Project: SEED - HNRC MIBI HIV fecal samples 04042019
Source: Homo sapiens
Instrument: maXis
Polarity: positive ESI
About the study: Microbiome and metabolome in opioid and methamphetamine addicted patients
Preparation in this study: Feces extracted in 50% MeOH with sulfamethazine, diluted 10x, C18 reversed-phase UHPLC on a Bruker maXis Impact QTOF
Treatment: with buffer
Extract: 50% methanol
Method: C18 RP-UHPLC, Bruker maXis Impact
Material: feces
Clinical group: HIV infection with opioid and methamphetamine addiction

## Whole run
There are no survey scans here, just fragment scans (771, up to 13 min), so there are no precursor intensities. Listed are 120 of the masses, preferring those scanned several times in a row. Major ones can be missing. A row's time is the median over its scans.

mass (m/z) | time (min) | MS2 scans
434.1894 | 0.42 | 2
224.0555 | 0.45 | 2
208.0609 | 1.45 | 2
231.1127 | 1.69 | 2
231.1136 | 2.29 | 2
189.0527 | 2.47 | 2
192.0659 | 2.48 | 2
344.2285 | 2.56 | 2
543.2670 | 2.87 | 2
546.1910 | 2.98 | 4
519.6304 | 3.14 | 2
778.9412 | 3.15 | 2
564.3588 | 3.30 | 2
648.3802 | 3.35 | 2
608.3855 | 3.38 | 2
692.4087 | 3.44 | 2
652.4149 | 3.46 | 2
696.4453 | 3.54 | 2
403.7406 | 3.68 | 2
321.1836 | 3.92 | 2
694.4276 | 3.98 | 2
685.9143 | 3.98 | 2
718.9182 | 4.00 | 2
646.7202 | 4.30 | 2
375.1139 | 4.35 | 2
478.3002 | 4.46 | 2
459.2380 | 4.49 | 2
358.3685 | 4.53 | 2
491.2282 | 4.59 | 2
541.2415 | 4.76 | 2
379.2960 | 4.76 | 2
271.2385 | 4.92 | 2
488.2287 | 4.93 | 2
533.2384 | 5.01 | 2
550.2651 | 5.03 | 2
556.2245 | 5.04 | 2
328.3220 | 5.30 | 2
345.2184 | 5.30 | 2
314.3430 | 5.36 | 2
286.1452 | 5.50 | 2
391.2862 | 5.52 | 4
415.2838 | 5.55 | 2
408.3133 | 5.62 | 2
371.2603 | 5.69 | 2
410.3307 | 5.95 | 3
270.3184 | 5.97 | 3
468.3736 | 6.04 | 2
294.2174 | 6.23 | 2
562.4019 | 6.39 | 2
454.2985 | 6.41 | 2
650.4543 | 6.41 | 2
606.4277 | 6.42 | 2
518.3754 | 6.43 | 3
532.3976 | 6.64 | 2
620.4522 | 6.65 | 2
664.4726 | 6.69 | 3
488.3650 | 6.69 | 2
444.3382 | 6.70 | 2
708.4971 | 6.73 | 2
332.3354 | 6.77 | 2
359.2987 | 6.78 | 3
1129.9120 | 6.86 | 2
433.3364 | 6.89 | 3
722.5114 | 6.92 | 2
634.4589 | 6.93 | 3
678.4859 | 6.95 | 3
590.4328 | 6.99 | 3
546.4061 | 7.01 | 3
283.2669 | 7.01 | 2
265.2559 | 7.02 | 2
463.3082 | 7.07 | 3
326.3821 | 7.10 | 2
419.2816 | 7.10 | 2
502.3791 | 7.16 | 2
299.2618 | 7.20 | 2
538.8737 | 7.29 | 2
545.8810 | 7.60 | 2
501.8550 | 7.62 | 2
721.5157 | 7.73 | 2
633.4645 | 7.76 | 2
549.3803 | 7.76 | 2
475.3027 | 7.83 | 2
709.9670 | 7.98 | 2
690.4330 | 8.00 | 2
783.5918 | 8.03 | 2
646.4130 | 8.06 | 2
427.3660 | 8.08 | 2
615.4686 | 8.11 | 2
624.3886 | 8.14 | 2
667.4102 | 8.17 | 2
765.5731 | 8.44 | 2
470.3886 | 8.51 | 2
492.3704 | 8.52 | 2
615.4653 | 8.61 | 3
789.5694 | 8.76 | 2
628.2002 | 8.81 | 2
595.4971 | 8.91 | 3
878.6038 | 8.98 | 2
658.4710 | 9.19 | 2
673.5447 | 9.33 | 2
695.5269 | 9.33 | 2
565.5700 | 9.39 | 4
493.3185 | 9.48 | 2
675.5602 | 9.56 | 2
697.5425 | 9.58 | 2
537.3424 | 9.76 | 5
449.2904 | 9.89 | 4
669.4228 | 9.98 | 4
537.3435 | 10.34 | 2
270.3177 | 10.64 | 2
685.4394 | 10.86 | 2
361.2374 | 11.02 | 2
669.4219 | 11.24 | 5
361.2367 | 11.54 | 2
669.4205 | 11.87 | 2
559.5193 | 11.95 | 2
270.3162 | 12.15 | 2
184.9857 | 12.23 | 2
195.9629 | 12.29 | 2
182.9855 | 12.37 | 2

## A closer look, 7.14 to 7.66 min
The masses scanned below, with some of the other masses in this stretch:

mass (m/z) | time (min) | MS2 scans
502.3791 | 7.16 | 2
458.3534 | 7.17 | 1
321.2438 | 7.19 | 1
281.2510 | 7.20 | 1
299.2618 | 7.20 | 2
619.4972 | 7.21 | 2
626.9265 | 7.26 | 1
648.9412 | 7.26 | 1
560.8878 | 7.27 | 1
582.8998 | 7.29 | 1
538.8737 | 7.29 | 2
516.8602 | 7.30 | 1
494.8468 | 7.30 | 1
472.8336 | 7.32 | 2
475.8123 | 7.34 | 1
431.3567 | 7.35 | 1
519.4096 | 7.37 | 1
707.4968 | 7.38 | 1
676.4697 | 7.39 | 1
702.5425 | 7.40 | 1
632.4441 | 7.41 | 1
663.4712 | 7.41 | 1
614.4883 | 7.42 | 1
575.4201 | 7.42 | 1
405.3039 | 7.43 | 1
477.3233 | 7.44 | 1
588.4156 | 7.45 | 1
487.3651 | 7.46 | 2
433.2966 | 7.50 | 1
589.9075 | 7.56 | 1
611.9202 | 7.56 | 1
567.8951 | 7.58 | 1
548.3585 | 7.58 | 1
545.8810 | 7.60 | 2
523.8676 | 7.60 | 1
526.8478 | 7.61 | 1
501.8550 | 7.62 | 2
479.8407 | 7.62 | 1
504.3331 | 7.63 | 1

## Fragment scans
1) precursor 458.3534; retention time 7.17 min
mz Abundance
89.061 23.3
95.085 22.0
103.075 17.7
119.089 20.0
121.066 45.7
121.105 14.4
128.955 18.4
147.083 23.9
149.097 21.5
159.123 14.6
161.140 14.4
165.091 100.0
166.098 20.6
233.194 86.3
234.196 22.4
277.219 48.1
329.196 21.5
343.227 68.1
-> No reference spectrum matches. Formula: undetermined. By mass alone: 161.140 C6H17N4O+, 121.066 C8H9O+, 89.061 C4H9O2+.

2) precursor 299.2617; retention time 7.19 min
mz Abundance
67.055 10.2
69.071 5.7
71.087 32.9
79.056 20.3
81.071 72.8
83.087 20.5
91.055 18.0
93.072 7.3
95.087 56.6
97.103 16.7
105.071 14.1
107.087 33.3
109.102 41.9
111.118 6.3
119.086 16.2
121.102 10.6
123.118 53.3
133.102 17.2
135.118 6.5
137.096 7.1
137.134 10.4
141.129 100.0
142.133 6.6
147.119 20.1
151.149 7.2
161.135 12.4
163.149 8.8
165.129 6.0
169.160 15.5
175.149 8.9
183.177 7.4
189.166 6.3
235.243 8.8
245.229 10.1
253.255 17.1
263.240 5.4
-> The ion is C18H35O3+. (p = 1.00).
Assigned peaks: 67.055 C5H7+; 69.071 C5H9+; 71.087 C5H11+; 79.056 C6H7+; 81.071 C6H9+; 83.087 C6H11+; 91.055 C7H7+; 95.087 C7H11+; 97.103 C7H13+; 105.071 C8H9+; 107.087 C8H11+; 109.102 C8H13+ (loss of C10H22O3); 111.118 C8H15+ (loss of C10H20O3); 119.086 C9H11+; 121.102 C9H13+; 123.118 C9H15+ (loss of C9H20O3); 135.118 C10H15+; 137.096 C9H13O+; 137.134 C10H17+ (loss of C8H18O3); 151.149 C11H19+ (loss of C7H16O3); 163.149 C12H19+; 169.160 C11H21O+ (loss of C7H14O2); 235.243 C17H31+ (loss of CH2O2 + H2O); 245.229 C18H29+ (loss of 3 H2O); 253.255 C17H33O+ (loss of CH2O2); 263.240 C18H31O+ (loss of 2 H2O)

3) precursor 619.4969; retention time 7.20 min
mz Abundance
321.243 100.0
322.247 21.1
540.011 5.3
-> Best ion formula, uncertain: C36H68NaO6+. This scan alone may not settle the call. (p = 0.77)

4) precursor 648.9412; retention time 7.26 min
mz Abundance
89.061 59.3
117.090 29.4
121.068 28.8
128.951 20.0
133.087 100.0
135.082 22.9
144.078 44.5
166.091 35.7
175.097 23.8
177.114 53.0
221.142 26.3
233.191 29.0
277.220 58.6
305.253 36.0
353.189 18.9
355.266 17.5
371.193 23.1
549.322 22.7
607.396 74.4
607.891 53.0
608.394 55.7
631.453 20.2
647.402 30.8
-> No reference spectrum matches. Formula: undetermined. By mass alone: 135.082 C9H11O+, 89.061 C4H9O2+.

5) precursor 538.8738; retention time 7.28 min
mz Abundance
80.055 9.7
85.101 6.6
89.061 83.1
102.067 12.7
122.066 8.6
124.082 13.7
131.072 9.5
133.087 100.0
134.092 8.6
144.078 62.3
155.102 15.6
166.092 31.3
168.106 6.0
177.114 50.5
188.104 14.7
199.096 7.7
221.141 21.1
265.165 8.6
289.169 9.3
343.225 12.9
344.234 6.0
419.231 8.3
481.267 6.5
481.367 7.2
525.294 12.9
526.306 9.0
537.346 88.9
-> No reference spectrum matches. Formula: undetermined. By mass alone: 89.061 C4H9O2+, 85.101 C6H13+.

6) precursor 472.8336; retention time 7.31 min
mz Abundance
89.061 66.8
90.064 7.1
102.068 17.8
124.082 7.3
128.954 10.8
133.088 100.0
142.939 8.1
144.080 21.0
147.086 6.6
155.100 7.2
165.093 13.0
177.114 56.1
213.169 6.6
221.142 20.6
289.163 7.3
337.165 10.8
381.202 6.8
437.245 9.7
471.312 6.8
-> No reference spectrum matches. Formula: undetermined. By mass alone: 165.093 C10H13O2+, 89.061 C4H9O2+.

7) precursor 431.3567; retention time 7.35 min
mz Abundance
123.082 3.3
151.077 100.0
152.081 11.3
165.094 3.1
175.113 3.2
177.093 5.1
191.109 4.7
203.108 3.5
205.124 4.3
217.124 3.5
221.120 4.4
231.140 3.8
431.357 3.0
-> Best ion formula, uncertain: C28H47O3+. (p = 0.79).
Candidates for C28H46O3 [M+H]+, with the chance of each: Cc1c(O)cc2c(c1C)OC(C)(C(=O)CCC(C)CCCC(C)CCCC(C)C)CC2 (in silico) (8%); Cc1c(O)cc2c(c1C)OC(C)(CCCC(C)CCCC(C)CCCC(C)C)CC2=O (5%); Cc1cc(O)c(C=O)c2c1OC(C)(CCCC(C)CCCC(C)CCCC(C)C)CC2 (4%); Cc1c(O)cc2c(c1C)OC(C)(CCCC(C)CCCC(C)CCCC(C)C=O)CC2 (in silico) (3%); not listed (80%)
Assigned peaks: 151.077 C9H11O2+; 177.093 C11H13O2+; 191.109 C12H15O2+; 205.124 C13H17O2+; 431.357 C28H47O3+ (precursor)

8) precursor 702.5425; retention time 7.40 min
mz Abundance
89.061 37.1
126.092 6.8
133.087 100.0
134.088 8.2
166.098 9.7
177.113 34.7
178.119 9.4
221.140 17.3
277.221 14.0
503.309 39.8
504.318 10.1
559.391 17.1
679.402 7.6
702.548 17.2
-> Best ion formula, uncertain: C35H76NO12+. (p = 0.63).
Candidates for C35H72O12 [M+NH4]+, with the chance of each: CCCCCCCCCCCCCOCCOCCOCCOCCOCCOCCOCCOCCOCCOCCOCCO (26%); CCCCCCCCCCCC(C)OCCOCCOCCOCCOCCOCCOCCOCCOCCOCCOCCO (in silico) (4%); not listed (70%)
Assigned peaks: 89.061 C4H9O2+; 177.113 C8H17O4+; 221.140 C10H21O5+; 503.309 C22H47O12+ (loss of C13H29N)

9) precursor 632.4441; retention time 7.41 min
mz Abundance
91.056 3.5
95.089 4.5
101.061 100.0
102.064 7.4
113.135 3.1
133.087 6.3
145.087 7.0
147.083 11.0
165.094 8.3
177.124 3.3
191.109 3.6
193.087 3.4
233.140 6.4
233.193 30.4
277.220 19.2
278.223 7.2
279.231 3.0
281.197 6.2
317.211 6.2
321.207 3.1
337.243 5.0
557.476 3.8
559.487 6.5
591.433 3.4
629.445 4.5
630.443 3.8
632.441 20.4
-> C33H62NO10+; most likely C33H58O10 as [M+NH4]+. No structure assigned. (p = 0.95).
Candidates for C33H58O10 [M+NH4]+, with the chance of each: CCC(=O)OCCOCCOCCOCCOCCOCCOCCOCCOc1ccc(C(C)(C)CC(C)(C)C)cc1 (in silico) (8%); CCCCCCCCc1ccc(OCCOCCOCCOCCOCCOCCOCCOCCC(=O)OCC)cc1 (3%); not listed (89%)
Assigned peaks: 101.061 C5H9O2+; 145.087 C7H13O3+; 233.140 C11H21O5+; 233.193 C16H25O+; 281.197 C13H29O6+; 317.211 C20H29O3+; 632.441 C33H62NO10+ (precursor)

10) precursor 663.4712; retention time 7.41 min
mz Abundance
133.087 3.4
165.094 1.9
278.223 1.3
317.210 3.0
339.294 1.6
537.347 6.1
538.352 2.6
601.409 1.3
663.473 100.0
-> Best ion formula, uncertain: C33H68NaO11+. This ion alone may not settle the call.

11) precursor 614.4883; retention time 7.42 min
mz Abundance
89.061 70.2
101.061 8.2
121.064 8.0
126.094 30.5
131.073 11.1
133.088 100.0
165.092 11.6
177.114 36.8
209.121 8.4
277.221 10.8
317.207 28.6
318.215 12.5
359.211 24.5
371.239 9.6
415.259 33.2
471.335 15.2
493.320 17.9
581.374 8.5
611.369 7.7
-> Best ion formula, uncertain: C31H68NO10+. (p = 0.52).
Assigned peaks: 89.061 C4H9O2+; 101.061 C5H9O2+; 121.064 C8H9O+; 165.092 C10H13O2+

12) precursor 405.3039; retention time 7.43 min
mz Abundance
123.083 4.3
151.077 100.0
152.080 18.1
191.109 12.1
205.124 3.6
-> [M+H]+ of C25H40O4; probably 11'-Carboxy-gamma-chromanol, Cc1c(O)cc2c(c1C)OC(C)(CCCC(C)CCCC(C)CCC(=O)O)CC2 or a near isomer. (p = 0.71). Class: Prenol lipids.
Assigned peaks: 151.077 C9H11O2+

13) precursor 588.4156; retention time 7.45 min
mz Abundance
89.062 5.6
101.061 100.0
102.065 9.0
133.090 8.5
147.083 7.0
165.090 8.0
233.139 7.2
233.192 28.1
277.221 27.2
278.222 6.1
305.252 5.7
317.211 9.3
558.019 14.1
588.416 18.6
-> Best ion formula, uncertain: C31H58NO9+. This scan alone may not settle the call. (p = 0.80).
Assigned peaks: 101.061 C5H9O2+; 233.139 C11H21O5+; 233.192 C16H25O+; 317.211 C20H29O3+; 588.416 C31H58NO9+ (precursor)

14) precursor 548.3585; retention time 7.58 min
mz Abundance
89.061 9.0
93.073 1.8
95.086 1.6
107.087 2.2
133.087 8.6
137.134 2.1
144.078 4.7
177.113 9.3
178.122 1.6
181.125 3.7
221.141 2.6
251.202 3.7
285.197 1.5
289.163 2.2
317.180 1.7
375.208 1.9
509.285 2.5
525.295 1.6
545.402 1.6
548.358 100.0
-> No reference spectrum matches. Formula: undetermined. By mass alone: 137.134 C10H17+, 107.087 C8H11+, 95.086 C7H11+, 89.061 C4H9O2+.

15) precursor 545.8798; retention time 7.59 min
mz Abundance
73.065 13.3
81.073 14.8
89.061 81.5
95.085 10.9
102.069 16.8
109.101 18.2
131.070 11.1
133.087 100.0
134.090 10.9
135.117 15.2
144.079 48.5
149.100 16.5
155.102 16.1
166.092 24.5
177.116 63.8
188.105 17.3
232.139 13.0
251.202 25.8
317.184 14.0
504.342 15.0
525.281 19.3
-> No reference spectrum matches. Formula: undetermined. By mass alone: 109.101 C8H13+, 89.061 C4H9O2+.

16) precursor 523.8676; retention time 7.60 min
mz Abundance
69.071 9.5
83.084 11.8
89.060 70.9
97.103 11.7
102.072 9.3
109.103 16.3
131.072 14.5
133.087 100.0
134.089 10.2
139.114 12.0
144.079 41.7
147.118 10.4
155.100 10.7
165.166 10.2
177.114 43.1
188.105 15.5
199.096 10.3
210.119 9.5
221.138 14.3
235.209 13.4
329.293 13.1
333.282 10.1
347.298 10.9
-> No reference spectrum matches. Formula: undetermined. By mass alone: 147.118 C11H15+, 139.114 C9H15O+, 89.060 C4H9O2+, 83.084 C6H11+, 69.071 C5H9+.

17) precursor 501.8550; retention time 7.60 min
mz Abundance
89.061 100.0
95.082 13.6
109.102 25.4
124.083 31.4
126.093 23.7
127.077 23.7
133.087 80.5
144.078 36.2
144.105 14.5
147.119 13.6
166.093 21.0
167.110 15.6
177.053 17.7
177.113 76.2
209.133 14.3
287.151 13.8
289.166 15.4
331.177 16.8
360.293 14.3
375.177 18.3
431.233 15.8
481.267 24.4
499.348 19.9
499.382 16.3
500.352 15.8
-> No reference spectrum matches. Formula: undetermined. By mass alone: 109.102 C8H13+, 89.061 C4H9O2+.

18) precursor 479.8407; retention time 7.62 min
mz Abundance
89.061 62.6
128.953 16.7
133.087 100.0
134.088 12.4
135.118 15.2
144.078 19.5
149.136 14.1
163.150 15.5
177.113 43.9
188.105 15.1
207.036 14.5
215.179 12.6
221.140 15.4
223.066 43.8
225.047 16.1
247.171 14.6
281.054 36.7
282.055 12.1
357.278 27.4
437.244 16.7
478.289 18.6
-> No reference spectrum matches. Formula: undetermined. By mass alone: 163.150 C12H19+, 135.118 C10H15+, 89.061 C4H9O2+.

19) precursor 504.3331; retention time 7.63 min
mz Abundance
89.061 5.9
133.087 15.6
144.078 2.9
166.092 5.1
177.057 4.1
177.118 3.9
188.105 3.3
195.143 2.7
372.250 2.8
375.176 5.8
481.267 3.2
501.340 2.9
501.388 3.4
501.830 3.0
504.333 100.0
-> Best ion formula, uncertain: C29H46NO6+. The call may need more than this one scan. (p = 0.60)

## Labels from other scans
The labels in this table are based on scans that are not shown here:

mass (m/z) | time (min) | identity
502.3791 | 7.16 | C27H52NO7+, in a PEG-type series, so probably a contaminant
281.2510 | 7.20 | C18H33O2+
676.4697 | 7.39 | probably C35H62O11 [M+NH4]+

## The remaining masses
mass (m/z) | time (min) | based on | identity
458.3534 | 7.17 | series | probably an ethoxylated polymer, one of a series with steps of C2H4O
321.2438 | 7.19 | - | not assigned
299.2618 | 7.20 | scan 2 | C18H35O3+
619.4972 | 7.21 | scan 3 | tentatively C36H68NaO6+
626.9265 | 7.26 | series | probably an ethoxylated polymer, one of a series with steps of C2H4O
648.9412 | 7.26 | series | probably an ethoxylated polymer, one of a series with steps of C2H4O
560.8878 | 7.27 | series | probably an ethoxylated polymer, one of a series with steps of C2H4O
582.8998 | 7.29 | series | probably an ethoxylated polymer, one of a series with steps of C2H4O
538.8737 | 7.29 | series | probably an ethoxylated polymer, one of a series with steps of C2H4O
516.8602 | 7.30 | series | probably an ethoxylated polymer, one of a series with steps of C2H4O
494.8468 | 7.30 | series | probably an ethoxylated polymer, one of a series with steps of C2H4O
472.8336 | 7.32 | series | probably an ethoxylated polymer, one of a series with steps of C2H4O
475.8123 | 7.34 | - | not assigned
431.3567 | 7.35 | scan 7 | tentatively C28H47O3+
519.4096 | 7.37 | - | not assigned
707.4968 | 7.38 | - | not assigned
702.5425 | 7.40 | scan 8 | tentatively C35H76NO12+
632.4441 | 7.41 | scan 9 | probably C33H58O10 [M+NH4]+
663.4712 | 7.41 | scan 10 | tentatively C33H68NaO11+
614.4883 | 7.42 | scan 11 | tentatively C31H68NO10+
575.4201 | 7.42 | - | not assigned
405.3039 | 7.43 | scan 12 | likely 11'-Carboxy-gamma-chromanol or an isomer, C25H40O4 [M+H]+
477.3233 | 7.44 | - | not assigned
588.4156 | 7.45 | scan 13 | tentatively C31H58NO9+
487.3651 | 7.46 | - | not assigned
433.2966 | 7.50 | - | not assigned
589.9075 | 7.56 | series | probably an ethoxylated polymer, one of a series with steps of C2H4O
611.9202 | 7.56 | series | probably an ethoxylated polymer, one of a series with steps of C2H4O
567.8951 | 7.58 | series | probably an ethoxylated polymer, one of a series with steps of C2H4O
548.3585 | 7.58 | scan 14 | not assigned
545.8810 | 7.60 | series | probably an ethoxylated polymer, one of a series with steps of C2H4O
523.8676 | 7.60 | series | probably an ethoxylated polymer, one of a series with steps of C2H4O
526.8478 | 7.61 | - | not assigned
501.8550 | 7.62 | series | probably an ethoxylated polymer, one of a series with steps of C2H4O
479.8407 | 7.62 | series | probably an ethoxylated polymer, one of a series with steps of C2H4O
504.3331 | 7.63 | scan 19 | tentatively C29H46NO6+